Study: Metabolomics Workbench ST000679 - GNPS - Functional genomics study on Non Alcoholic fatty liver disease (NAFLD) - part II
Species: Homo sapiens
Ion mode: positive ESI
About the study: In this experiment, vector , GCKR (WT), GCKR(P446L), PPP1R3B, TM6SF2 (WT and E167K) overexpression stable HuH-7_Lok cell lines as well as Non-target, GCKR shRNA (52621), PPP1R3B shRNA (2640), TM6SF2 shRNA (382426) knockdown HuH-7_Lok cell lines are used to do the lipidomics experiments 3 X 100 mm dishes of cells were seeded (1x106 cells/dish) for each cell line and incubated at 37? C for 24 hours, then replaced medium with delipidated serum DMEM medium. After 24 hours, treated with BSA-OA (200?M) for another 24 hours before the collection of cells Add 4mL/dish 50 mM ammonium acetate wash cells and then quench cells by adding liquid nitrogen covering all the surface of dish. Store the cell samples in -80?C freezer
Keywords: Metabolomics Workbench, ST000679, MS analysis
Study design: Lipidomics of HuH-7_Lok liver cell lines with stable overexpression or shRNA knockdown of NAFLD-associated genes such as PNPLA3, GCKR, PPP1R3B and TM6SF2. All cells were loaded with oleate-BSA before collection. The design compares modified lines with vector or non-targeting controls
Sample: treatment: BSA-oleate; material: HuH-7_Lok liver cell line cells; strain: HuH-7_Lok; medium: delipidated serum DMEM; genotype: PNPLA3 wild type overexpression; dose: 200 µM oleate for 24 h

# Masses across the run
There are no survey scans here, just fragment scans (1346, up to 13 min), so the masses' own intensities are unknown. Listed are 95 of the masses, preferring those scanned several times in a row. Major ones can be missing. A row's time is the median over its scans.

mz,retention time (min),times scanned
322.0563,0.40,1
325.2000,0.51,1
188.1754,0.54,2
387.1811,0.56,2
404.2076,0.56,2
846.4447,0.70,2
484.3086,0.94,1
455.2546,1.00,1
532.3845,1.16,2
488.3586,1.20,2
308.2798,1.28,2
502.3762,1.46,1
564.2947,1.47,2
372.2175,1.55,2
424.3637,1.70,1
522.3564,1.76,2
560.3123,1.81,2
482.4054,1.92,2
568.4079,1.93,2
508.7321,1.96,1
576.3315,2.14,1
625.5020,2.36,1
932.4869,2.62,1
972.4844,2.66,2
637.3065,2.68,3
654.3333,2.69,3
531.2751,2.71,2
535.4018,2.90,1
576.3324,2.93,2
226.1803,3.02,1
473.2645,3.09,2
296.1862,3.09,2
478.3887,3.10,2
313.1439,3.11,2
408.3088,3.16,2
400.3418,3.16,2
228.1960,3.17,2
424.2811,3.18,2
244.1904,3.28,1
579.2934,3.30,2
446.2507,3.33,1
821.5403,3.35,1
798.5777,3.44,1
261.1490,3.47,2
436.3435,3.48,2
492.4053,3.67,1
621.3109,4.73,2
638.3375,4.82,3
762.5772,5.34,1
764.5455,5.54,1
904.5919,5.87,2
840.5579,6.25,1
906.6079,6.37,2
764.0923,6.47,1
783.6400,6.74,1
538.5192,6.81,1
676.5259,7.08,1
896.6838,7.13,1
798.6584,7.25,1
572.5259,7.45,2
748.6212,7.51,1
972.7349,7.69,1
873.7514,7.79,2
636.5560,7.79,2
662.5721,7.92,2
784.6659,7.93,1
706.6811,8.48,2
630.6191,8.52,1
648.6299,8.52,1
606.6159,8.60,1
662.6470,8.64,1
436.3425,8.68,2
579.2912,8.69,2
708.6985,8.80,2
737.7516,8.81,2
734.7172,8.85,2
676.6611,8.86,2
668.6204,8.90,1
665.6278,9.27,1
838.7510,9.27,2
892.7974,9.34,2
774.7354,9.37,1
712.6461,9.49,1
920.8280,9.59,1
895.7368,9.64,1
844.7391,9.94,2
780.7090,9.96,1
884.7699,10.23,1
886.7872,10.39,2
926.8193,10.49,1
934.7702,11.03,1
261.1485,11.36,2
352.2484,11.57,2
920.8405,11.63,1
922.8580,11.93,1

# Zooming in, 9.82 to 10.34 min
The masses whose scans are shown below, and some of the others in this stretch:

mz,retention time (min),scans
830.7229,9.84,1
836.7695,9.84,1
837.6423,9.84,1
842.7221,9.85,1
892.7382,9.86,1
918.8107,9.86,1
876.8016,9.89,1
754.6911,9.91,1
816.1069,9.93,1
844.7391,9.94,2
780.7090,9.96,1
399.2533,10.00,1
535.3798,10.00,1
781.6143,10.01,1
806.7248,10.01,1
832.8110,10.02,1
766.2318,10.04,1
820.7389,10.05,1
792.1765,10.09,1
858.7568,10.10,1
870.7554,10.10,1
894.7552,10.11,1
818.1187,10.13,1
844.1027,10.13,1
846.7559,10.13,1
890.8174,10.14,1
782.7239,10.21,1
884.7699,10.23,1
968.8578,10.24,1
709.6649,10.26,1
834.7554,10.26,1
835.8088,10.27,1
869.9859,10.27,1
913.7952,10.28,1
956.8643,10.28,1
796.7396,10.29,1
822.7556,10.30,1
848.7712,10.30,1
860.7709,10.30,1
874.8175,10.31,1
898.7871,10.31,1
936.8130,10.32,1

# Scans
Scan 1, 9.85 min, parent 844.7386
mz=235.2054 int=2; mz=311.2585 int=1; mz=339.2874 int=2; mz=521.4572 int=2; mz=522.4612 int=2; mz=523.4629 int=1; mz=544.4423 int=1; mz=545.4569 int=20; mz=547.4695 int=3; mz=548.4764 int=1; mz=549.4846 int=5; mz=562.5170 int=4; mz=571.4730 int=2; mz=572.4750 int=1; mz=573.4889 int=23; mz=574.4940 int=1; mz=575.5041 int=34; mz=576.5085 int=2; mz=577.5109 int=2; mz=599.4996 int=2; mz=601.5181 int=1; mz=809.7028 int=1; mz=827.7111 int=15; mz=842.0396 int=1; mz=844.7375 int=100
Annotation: Lipid: TG 50:4 (C53H94O6, [M+NH4]+).
Peaks: 235.2054 C16H27O+ | 339.2874 C21H39O3+ | 521.4572 C33H61O4+ | 545.4569 C35H61O4+ | 547.4695 C35H63O4+ | 549.4846 C35H65O4+ | 562.5170 C36H68NO3+ | 571.4730 C37H63O4+ | 573.4889 C37H65O4+ | 575.5041 C37H67O4+ | 809.7028 C53H93O5+ (H2O + NH3 lost) | 827.7111 C53H95O6+ (NH3 lost) | 844.7375 C53H98NO6+ precursor

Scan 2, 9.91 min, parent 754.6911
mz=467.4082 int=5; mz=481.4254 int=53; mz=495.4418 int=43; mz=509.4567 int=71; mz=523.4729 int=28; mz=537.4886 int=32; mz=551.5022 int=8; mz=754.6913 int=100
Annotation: [M+NH4]+ of TG 43:0, C46H88O6 (rule-based lipid annotation).
Peaks: 467.4082 C29H55O4+ | 481.4254 C30H57O4+ | 495.4418 C31H59O4+ | 509.4567 C32H61O4+ | 523.4729 C33H63O4+ | 537.4886 C34H65O4+ | 551.5022 C35H67O4+ | 754.6913 C46H92NO6+ precursor

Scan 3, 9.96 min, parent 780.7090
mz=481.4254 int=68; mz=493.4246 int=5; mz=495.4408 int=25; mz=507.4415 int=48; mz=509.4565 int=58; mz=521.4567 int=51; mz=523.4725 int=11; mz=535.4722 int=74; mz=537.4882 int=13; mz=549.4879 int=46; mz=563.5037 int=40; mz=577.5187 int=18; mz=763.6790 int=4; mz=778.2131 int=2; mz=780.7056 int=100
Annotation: [M+NH4]+ of TG 45:1, C48H90O6 (rule-based lipid annotation).
Peaks: 481.4254 C30H57O4+ | 493.4246 C31H57O4+ | 495.4408 C31H59O4+ | 507.4415 C32H59O4+ | 509.4565 C32H61O4+ | 521.4567 C33H61O4+ | 523.4725 C33H63O4+ | 535.4722 C34H63O4+ | 537.4882 C34H65O4+ | 549.4879 C35H65O4+ | 563.5037 C36H67O4+ | 577.5187 C37H69O4+ | 763.6790 C48H91O6+ (NH3 lost) | 780.7056 C48H94NO6+ precursor

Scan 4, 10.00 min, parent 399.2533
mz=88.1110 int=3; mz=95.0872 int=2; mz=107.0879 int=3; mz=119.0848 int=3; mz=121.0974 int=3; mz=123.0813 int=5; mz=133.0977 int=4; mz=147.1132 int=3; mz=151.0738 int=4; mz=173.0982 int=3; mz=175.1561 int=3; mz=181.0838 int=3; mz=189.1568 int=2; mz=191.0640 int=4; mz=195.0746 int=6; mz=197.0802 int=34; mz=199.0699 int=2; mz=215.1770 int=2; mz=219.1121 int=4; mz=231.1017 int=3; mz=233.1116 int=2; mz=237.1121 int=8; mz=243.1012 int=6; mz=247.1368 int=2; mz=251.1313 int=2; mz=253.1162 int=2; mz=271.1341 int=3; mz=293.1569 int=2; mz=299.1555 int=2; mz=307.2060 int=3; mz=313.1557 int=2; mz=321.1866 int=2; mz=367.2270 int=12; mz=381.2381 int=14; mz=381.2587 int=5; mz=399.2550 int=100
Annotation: Composition C25H35O4+; not identified further. (p = 0.96).
Peaks: 119.0848 C9H11+ | 123.0813 C8H11O+ | 197.0802 C10H13O4+ | 231.1017 C14H15O3+ | 237.1121 C13H17O4+ | 243.1012 C15H15O3+ | 271.1341 C17H19O3+ | 307.2060 C22H27O+ (C3H8O3 lost) | 321.1866 C22H25O2+ | 367.2270 C24H31O3+ (CH4O lost) | 399.2550 C25H35O4+ precursor

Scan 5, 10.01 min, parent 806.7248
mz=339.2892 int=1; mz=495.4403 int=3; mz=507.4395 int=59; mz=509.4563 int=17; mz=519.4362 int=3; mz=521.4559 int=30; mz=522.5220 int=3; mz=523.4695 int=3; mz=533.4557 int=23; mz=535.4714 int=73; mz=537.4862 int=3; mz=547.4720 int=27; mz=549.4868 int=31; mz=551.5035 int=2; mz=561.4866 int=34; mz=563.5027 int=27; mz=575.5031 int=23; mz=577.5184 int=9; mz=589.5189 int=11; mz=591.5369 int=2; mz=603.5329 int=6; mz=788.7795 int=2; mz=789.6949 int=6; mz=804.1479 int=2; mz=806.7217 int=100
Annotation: triacylglycerol; TG 47:2; C50H92O6; [M+NH4]+. Only the total of carbons and double bonds is known.
Peaks: 507.4395 C32H59O4+ | 509.4563 C32H61O4+ | 521.4559 C33H61O4+ | 522.5220 C34H68NO2+ | 523.4695 C33H63O4+ | 533.4557 C34H61O4+ | 535.4714 C34H63O4+ | 537.4862 C34H65O4+ | 547.4720 C35H63O4+ | 549.4868 C35H65O4+ | 561.4866 C36H65O4+ | 563.5027 C36H67O4+ | 575.5031 C37H67O4+ | 577.5184 C37H69O4+ | 589.5189 C38H69O4+ | 603.5329 C39H71O4+ | 789.6949 C50H93O6+ (NH3 lost) | 806.7217 C50H96NO6+ precursor

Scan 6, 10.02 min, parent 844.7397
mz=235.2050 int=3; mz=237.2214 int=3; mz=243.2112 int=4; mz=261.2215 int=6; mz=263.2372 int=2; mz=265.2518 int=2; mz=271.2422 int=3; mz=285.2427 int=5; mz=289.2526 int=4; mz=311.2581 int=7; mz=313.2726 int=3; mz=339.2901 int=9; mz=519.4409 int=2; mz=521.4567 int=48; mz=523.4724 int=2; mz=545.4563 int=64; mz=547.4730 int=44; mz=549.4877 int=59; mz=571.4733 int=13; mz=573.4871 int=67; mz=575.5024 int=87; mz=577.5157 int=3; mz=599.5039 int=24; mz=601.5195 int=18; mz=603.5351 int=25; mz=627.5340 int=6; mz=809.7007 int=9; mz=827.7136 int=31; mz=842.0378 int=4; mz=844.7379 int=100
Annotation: Level 3: TG 50:4 | C53H94O6 | [M+NH4]+.
Peaks: 243.2112 C18H27+ | 261.2215 C18H29O+ | 285.2427 C17H33O3+ | 289.2526 C20H33O+ | 311.2581 C19H35O3+ | 339.2901 C21H39O3+ | 521.4567 C33H61O4+ | 545.4563 C35H61O4+ | 547.4730 C35H63O4+ | 549.4877 C35H65O4+ | 571.4733 C37H63O4+ | 573.4871 C37H65O4+ | 575.5024 C37H67O4+ | 599.5039 C39H67O4+ | 601.5195 C39H69O4+ | 603.5351 C39H71O4+ | 627.5340 C41H71O4+ | 809.7007 C53H93O5+ (H2O + NH3 lost) | 827.7136 C53H95O6+ (NH3 lost) | 844.7379 C53H98NO6+ precursor

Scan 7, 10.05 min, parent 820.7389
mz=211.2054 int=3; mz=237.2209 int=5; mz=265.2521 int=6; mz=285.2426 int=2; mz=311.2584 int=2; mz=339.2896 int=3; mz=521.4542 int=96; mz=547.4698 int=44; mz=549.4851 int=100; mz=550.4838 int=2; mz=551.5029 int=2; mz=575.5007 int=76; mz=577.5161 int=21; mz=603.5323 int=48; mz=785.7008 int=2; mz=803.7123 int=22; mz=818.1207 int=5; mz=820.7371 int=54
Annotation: Lipid: TG 48:2 (C51H94O6, [M+NH4]+).
Peaks: 237.2209 C16H29O+ | 265.2521 C18H33O+ | 521.4542 C33H61O4+ | 547.4698 C35H63O4+ | 549.4851 C35H65O4+ | 575.5007 C37H67O4+ | 577.5161 C37H69O4+ | 603.5323 C39H71O4+ | 803.7123 C51H95O6+ (NH3 lost) | 820.7371 C51H98NO6+ precursor

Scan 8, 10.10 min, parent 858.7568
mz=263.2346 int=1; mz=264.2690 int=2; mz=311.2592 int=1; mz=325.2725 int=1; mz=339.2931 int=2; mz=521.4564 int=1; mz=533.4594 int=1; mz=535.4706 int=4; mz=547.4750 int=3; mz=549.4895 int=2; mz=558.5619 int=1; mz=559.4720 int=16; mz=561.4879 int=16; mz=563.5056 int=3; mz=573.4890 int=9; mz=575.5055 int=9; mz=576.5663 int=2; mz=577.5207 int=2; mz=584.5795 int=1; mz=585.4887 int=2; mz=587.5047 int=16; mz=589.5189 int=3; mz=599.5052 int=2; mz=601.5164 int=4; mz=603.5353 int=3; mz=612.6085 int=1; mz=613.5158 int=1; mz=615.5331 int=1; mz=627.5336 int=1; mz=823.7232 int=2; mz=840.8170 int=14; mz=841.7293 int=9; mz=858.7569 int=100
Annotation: triacylglycerol; TG 51:4; C54H96O6; [M+NH4]+.
Peaks: 264.2690 C18H34N+ | 311.2592 C19H35O3+ | 521.4564 C33H61O4+ | 533.4594 C34H61O4+ | 535.4706 C34H63O4+ | 547.4750 C35H63O4+ | 549.4895 C35H65O4+ | 559.4720 C36H63O4+ | 561.4879 C36H65O4+ | 563.5056 C36H67O4+ | 573.4890 C37H65O4+ | 575.5055 C37H67O4+ | 577.5207 C37H69O4+ | 584.5795 C40H74NO+ | 585.4887 C38H65O4+ | 587.5047 C38H67O4+ | 589.5189 C38H69O4+ | 599.5052 C39H67O4+ | 601.5164 C39H69O4+ | 603.5353 C39H71O4+ | 612.6085 C42H78NO+ | 613.5158 C40H69O4+ | 615.5331 C40H71O4+ | 627.5336 C41H71O4+ | 841.7293 C54H97O6+ (NH3 lost) | 858.7569 C54H100NO6+ precursor

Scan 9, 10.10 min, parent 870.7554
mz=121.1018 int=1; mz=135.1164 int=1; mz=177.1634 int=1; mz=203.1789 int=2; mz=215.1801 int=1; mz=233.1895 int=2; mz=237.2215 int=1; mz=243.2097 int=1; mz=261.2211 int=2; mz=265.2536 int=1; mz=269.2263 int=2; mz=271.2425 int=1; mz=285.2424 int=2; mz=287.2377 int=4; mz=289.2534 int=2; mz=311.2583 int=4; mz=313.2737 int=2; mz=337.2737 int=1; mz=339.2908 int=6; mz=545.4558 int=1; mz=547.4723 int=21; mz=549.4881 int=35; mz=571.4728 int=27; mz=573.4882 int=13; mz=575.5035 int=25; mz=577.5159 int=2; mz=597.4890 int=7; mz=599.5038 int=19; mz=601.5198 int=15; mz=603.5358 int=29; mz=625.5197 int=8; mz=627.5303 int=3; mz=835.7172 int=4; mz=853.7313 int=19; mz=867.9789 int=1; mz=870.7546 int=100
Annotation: Level 3: TG 52:5 | C55H96O6 | [M+NH4]+.
Peaks: 203.1789 C15H23+ | 233.1895 C16H25O+ | 261.2211 C18H29O+ | 269.2263 C20H29+ | 285.2424 C17H33O3+ | 287.2377 C20H31O+ | 289.2534 C20H33O+ | 311.2583 C19H35O3+ | 313.2737 C19H37O3+ | 339.2908 C21H39O3+ | 547.4723 C35H63O4+ | 549.4881 C35H65O4+ | 571.4728 C37H63O4+ | 573.4882 C37H65O4+ | 575.5035 C37H67O4+ | 577.5159 C37H69O4+ | 597.4890 C39H65O4+ | 599.5038 C39H67O4+ | 601.5198 C39H69O4+ | 603.5358 C39H71O4+ | 625.5197 C41H69O4+ | 835.7172 C55H95O5+ (H2O + NH3 lost) | 853.7313 C55H97O6+ (NH3 lost) | 870.7546 C55H100NO6+ precursor

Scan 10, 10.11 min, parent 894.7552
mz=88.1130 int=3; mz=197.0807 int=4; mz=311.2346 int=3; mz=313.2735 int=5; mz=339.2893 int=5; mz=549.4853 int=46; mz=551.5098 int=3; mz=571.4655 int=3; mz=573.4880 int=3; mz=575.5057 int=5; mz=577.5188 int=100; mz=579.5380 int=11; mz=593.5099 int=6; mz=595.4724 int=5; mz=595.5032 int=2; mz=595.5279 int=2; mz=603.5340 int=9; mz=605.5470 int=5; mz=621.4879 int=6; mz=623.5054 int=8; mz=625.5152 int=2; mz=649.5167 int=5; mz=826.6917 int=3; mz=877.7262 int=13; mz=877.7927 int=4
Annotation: triacylglycerol; TG 54:7; C57H96O6; [M+NH4]+.
Peaks: 313.2735 C19H37O3+ | 339.2893 C21H39O3+ | 549.4853 C35H65O4+ | 577.5188 C37H69O4+ | 595.4724 C39H63O4+ | 603.5340 C39H71O4+ | 605.5470 C39H73O4+ | 621.4879 C41H65O4+ | 623.5054 C41H67O4+ | 649.5167 C43H69O4+ | 877.7262 C57H97O6+ (NH3 lost)

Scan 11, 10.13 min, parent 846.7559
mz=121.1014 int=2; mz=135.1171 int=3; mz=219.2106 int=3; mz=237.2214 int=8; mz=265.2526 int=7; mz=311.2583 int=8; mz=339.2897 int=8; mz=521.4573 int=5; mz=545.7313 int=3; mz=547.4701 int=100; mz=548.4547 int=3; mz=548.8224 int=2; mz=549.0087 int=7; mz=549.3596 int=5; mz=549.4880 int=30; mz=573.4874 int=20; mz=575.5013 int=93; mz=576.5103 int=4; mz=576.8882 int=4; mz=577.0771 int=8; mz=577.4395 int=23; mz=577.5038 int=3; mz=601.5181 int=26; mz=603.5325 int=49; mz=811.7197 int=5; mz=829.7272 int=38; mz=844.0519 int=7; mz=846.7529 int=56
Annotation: triacylglycerol; TG 50:3; C53H96O6; [M+NH4]+.
Peaks: 237.2214 C16H29O+ | 265.2526 C18H33O+ | 311.2583 C19H35O3+ | 339.2897 C21H39O3+ | 521.4573 C33H61O4+ | 547.4701 C35H63O4+ | 549.4880 C35H65O4+ | 573.4874 C37H65O4+ | 575.5013 C37H67O4+ | 601.5181 C39H69O4+ | 603.5325 C39H71O4+ | 811.7197 C53H95O5+ (H2O + NH3 lost) | 829.7272 C53H97O6+ (NH3 lost) | 846.7529 C53H100NO6+ precursor

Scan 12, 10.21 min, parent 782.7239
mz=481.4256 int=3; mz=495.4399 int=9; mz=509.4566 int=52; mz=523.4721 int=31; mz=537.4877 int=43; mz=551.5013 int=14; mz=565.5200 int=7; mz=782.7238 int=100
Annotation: triacylglycerol; TG 45:0; C48H92O6; [M+NH4]+.
Peaks: 481.4256 C30H57O4+ | 495.4399 C31H59O4+ | 509.4566 C32H61O4+ | 523.4721 C33H63O4+ | 537.4877 C34H65O4+ | 551.5013 C35H67O4+ | 565.5200 C36H69O4+ | 782.7238 C48H96NO6+ precursor

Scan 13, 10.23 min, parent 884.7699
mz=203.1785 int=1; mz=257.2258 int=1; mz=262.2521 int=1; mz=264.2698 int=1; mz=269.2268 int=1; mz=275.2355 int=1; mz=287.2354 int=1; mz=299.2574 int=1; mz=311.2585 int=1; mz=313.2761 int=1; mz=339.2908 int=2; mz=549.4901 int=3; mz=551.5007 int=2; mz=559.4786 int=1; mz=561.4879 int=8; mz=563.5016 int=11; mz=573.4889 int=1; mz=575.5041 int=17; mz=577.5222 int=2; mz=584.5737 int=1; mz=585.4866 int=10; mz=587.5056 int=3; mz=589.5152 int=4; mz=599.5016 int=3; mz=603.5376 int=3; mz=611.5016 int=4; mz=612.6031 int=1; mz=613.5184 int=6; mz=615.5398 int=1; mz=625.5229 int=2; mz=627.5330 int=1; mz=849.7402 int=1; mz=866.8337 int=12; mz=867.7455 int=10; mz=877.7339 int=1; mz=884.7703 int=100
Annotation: [M+NH4]+ of TG 53:5, C56H98O6 (rule-based lipid annotation).
Peaks: 257.2258 C19H29+ | 264.2698 C18H34N+ | 275.2355 C19H31O+ | 287.2354 C20H31O+ | 311.2585 C19H35O3+ | 339.2908 C21H39O3+ | 551.5007 C35H67O4+ | 561.4879 C36H65O4+ | 563.5016 C36H67O4+ | 573.4889 C37H65O4+ | 575.5041 C37H67O4+ | 585.4866 C38H65O4+ | 587.5056 C38H67O4+ | 599.5016 C39H67O4+ | 603.5376 C39H71O4+ | 611.5016 C40H67O4+ | 613.5184 C40H69O4+ | 867.7455 C56H99O6+ (NH3 lost) | 884.7703 C56H102NO6+ precursor

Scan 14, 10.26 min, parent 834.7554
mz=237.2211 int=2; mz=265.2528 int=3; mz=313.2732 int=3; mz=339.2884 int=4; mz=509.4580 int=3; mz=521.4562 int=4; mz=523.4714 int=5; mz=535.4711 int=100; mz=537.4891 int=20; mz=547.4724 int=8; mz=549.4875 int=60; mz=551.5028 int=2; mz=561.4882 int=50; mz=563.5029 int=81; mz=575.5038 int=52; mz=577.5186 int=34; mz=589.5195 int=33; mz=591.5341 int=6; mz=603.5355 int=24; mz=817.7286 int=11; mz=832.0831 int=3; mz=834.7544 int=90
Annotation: triacylglycerol; TG 49:2; C52H96O6; [M+NH4]+.
Peaks: 523.4714 C33H63O4+ | 535.4711 C34H63O4+ | 537.4891 C34H65O4+ | 547.4724 C35H63O4+ | 549.4875 C35H65O4+ | 561.4882 C36H65O4+ | 563.5029 C36H67O4+ | 575.5038 C37H67O4+ | 577.5186 C37H69O4+ | 589.5195 C38H69O4+ | 591.5341 C38H71O4+ | 603.5355 C39H71O4+ | 817.7286 C52H97O6+ (NH3 lost) | 834.7544 C52H100NO6+ precursor

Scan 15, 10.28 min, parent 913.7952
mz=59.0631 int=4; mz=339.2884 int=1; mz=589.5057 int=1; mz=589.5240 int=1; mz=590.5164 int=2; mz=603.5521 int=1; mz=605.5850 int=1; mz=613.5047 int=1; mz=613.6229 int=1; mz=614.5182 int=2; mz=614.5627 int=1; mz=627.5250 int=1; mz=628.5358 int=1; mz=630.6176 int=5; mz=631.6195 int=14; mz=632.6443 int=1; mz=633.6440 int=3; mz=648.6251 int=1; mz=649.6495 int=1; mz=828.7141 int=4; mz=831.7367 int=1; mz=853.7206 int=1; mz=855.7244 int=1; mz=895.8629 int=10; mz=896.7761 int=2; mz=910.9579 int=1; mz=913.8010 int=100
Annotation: Best ion formula, uncertain: C57H105N2O6+. This ion alone may not settle the call. (p = 0.77).
Peaks: 339.2884 C21H39O3+ | 590.5164 C37H68NO4+ | 605.5850 C40H77O3+ | 613.6229 C38H81N2O3+ | 630.6176 C42H80NO2+ | 631.6195 C46H79+ | 649.6495 C43H85O3+ | 831.7367 C55H95N2O3+ | 913.8010 C57H105N2O6+ precursor

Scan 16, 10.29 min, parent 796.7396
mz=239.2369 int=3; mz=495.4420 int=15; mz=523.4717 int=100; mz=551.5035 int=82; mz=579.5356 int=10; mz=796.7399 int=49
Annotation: triacylglycerol; TG 46:0; C49H94O6; [M+NH4]+.
Peaks: 495.4420 C31H59O4+ | 523.4717 C33H63O4+ | 551.5035 C35H67O4+ | 579.5356 C37H71O4+ | 796.7399 C49H98NO6+ precursor

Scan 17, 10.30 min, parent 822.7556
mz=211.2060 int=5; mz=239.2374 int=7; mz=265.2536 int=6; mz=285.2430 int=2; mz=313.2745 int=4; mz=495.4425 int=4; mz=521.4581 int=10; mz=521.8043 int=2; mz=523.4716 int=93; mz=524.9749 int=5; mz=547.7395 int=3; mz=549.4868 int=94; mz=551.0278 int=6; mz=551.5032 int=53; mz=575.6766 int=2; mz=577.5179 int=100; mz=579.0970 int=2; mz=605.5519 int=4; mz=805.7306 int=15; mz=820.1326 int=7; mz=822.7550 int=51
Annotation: [M+NH4]+ of TG 48:1, C51H96O6 (rule-based lipid annotation).
Peaks: 211.2060 C14H27O+ | 239.2374 C16H31O+ | 265.2536 C18H33O+ | 313.2745 C19H37O3+ | 521.4581 C33H61O4+ | 523.4716 C33H63O4+ | 549.4868 C35H65O4+ | 551.5032 C35H67O4+ | 577.5179 C37H69O4+ | 605.5519 C39H73O4+ | 805.7306 C51H97O6+ (NH3 lost) | 822.7550 C51H100NO6+ precursor

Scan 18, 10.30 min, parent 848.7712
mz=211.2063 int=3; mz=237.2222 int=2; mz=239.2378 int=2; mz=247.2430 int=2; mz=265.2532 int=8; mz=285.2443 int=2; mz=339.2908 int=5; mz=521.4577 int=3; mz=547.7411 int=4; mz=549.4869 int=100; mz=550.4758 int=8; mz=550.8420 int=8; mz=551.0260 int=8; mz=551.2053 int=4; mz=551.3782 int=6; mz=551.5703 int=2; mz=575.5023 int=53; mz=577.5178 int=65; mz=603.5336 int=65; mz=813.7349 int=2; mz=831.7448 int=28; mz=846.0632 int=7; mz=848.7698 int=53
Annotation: Level 3: TG 50:2 | C53H98O6 | [M+NH4]+.
Peaks: 265.2532 C18H33O+ | 339.2908 C21H39O3+ | 549.4869 C35H65O4+ | 575.5023 C37H67O4+ | 577.5178 C37H69O4+ | 603.5336 C39H71O4+ | 831.7448 C53H99O6+ (NH3 lost) | 848.7698 C53H102NO6+ precursor

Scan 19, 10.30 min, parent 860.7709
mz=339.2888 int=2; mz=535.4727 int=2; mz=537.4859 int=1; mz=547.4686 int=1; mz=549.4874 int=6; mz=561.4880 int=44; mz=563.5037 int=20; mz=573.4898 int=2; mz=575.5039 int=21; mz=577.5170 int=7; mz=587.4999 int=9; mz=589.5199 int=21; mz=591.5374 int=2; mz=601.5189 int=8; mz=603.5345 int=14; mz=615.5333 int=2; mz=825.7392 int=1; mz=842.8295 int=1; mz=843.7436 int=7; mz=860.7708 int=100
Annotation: Level 3: TG 51:3 | C54H98O6 | [M+NH4]+. Sum composition; the individual chains are not resolved.
Peaks: 339.2888 C21H39O3+ | 535.4727 C34H63O4+ | 549.4874 C35H65O4+ | 561.4880 C36H65O4+ | 563.5037 C36H67O4+ | 575.5039 C37H67O4+ | 577.5170 C37H69O4+ | 587.4999 C38H67O4+ | 589.5199 C38H69O4+ | 591.5374 C38H71O4+ | 601.5189 C39H69O4+ | 603.5345 C39H71O4+ | 615.5333 C40H71O4+ | 843.7436 C54H99O6+ (NH3 lost) | 860.7708 C54H102NO6+ precursor

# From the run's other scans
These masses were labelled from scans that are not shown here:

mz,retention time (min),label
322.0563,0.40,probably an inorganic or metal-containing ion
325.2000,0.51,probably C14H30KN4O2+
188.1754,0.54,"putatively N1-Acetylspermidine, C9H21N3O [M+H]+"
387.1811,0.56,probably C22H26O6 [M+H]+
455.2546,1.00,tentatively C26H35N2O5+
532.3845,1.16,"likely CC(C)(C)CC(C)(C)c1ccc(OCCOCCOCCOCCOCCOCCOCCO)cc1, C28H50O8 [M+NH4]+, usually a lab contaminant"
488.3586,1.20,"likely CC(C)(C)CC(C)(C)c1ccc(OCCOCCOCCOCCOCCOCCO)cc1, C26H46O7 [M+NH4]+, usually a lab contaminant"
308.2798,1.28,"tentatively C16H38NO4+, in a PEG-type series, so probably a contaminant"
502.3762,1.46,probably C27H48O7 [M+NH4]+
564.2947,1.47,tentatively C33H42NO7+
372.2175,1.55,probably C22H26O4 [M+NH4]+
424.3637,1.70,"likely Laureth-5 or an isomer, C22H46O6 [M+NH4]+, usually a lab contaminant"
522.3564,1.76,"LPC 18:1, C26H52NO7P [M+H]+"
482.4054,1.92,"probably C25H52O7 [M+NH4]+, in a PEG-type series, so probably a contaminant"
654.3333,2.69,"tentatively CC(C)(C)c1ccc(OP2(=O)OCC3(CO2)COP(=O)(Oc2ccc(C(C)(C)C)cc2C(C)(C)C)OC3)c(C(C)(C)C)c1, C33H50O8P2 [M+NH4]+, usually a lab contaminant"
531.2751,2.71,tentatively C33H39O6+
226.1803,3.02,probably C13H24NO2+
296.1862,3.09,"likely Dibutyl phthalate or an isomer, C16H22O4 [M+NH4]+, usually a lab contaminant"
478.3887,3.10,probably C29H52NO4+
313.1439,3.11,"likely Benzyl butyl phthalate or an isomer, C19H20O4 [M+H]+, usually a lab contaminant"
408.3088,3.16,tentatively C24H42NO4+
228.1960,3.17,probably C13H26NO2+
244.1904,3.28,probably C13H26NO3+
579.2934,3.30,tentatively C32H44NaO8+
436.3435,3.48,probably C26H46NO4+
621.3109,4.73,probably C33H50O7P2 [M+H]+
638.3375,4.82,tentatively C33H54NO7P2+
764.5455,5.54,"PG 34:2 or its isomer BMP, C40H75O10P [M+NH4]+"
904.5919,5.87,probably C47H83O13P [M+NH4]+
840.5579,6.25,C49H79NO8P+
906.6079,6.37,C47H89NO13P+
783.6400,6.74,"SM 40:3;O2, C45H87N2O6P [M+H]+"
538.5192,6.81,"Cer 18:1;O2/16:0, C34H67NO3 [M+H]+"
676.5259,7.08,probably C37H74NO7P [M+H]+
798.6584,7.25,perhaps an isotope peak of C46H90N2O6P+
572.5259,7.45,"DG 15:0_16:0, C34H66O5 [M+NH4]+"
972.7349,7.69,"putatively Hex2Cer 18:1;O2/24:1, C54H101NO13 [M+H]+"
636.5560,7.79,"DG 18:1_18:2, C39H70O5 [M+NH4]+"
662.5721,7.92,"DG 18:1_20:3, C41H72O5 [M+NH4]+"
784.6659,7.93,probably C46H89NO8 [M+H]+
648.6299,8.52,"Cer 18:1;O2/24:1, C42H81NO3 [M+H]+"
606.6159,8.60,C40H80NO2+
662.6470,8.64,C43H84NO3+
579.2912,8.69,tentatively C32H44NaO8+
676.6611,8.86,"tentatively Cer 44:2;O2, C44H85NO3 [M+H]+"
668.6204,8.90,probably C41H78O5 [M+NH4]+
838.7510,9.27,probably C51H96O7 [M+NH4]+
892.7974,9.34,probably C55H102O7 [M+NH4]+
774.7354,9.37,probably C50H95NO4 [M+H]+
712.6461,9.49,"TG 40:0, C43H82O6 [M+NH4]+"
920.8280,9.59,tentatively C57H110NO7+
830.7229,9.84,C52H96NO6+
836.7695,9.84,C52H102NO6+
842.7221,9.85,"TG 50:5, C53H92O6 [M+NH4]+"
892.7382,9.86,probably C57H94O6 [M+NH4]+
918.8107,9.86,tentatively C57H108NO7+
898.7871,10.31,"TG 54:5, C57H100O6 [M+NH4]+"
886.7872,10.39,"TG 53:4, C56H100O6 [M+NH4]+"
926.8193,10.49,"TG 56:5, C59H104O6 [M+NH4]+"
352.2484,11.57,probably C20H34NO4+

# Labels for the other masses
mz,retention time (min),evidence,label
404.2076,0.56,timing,probably [M+NH4]+ of the molecule that gives 387.1811 (C22H26O6)
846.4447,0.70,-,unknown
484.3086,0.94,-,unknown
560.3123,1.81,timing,probably [M+K]+ of the molecule that gives 522.3564 (LPC 18:1)
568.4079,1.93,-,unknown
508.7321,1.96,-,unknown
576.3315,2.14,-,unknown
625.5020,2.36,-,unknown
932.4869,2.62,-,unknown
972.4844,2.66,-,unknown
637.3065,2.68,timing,"probably [M+H]+ of the molecule that gives 654.3333 (C33H50O8P2), usually a lab contaminant"
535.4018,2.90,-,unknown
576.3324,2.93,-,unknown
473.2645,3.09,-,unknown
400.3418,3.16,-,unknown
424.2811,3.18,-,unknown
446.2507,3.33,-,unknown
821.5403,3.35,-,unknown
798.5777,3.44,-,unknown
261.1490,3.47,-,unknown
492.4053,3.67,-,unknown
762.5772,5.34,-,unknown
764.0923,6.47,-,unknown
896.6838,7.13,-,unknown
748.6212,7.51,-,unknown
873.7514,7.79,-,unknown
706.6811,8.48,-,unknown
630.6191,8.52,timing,probably [M+H-H2O]+ of the molecule that gives 648.6299 (Cer 18:1;O2/24:1)
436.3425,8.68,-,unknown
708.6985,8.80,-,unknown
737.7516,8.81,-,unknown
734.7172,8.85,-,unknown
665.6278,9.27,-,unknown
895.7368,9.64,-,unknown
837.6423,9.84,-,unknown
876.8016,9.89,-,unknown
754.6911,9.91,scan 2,"TG 43:0, C46H88O6 [M+NH4]+"
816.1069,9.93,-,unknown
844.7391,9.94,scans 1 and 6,"TG 50:4, C53H94O6 [M+NH4]+"
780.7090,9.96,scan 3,"TG 45:1, C48H90O6 [M+NH4]+"
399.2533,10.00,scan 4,C25H35O4+
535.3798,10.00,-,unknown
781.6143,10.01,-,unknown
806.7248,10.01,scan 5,"TG 47:2, C50H92O6 [M+NH4]+"
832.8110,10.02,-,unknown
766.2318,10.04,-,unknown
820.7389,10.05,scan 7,"TG 48:2, C51H94O6 [M+NH4]+"
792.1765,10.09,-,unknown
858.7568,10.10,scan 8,"TG 51:4, C54H96O6 [M+NH4]+"
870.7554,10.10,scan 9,"TG 52:5, C55H96O6 [M+NH4]+"
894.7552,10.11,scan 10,"TG 54:7, C57H96O6 [M+NH4]+"
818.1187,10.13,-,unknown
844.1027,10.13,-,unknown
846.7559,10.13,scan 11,"TG 50:3, C53H96O6 [M+NH4]+"
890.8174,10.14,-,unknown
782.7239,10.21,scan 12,"TG 45:0, C48H92O6 [M+NH4]+"
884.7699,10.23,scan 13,"TG 53:5, C56H98O6 [M+NH4]+"
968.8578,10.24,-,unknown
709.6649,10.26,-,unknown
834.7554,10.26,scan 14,"TG 49:2, C52H96O6 [M+NH4]+"
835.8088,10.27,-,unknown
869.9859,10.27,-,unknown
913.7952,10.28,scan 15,tentatively C57H105N2O6+
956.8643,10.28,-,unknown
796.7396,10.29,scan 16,"TG 46:0, C49H94O6 [M+NH4]+"
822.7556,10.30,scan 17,"TG 48:1, C51H96O6 [M+NH4]+"
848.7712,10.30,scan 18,"TG 50:2, C53H98O6 [M+NH4]+"
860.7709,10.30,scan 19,"TG 51:3, C54H98O6 [M+NH4]+"
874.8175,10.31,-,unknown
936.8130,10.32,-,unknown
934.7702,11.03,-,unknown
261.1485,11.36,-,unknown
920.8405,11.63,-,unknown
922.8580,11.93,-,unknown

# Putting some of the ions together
- At 0.56 min, 2 masses probably come from one molecule, C22H26O6: 387.1811 [M+H]+ and 404.2076 [M+NH4]+.
- At 1.76 min, 2 masses probably come from one molecule, LPC 18:1 (C26H52NO7P): 522.3564 [M+H]+ and 560.3123 [M+K]+.
- At 2.69 min, 2 masses probably come from one molecule, tentatively CC(C)(C)c1ccc(OP2(=O)OCC3(CO2)COP(=O)(Oc2ccc(C(C)(C)C)cc2C(C)(C)C)OC3)c(C(C)(C)C)c1 (C33H50O8P2), usually a lab contaminant: 654.3333 [M+NH4]+ and 637.3065 [M+H]+.
- At 8.52 min, 2 masses probably come from one molecule, Cer 18:1;O2/24:1 (C42H81NO3): 648.6299 [M+H]+ and 630.6191 [M+H-H2O]+.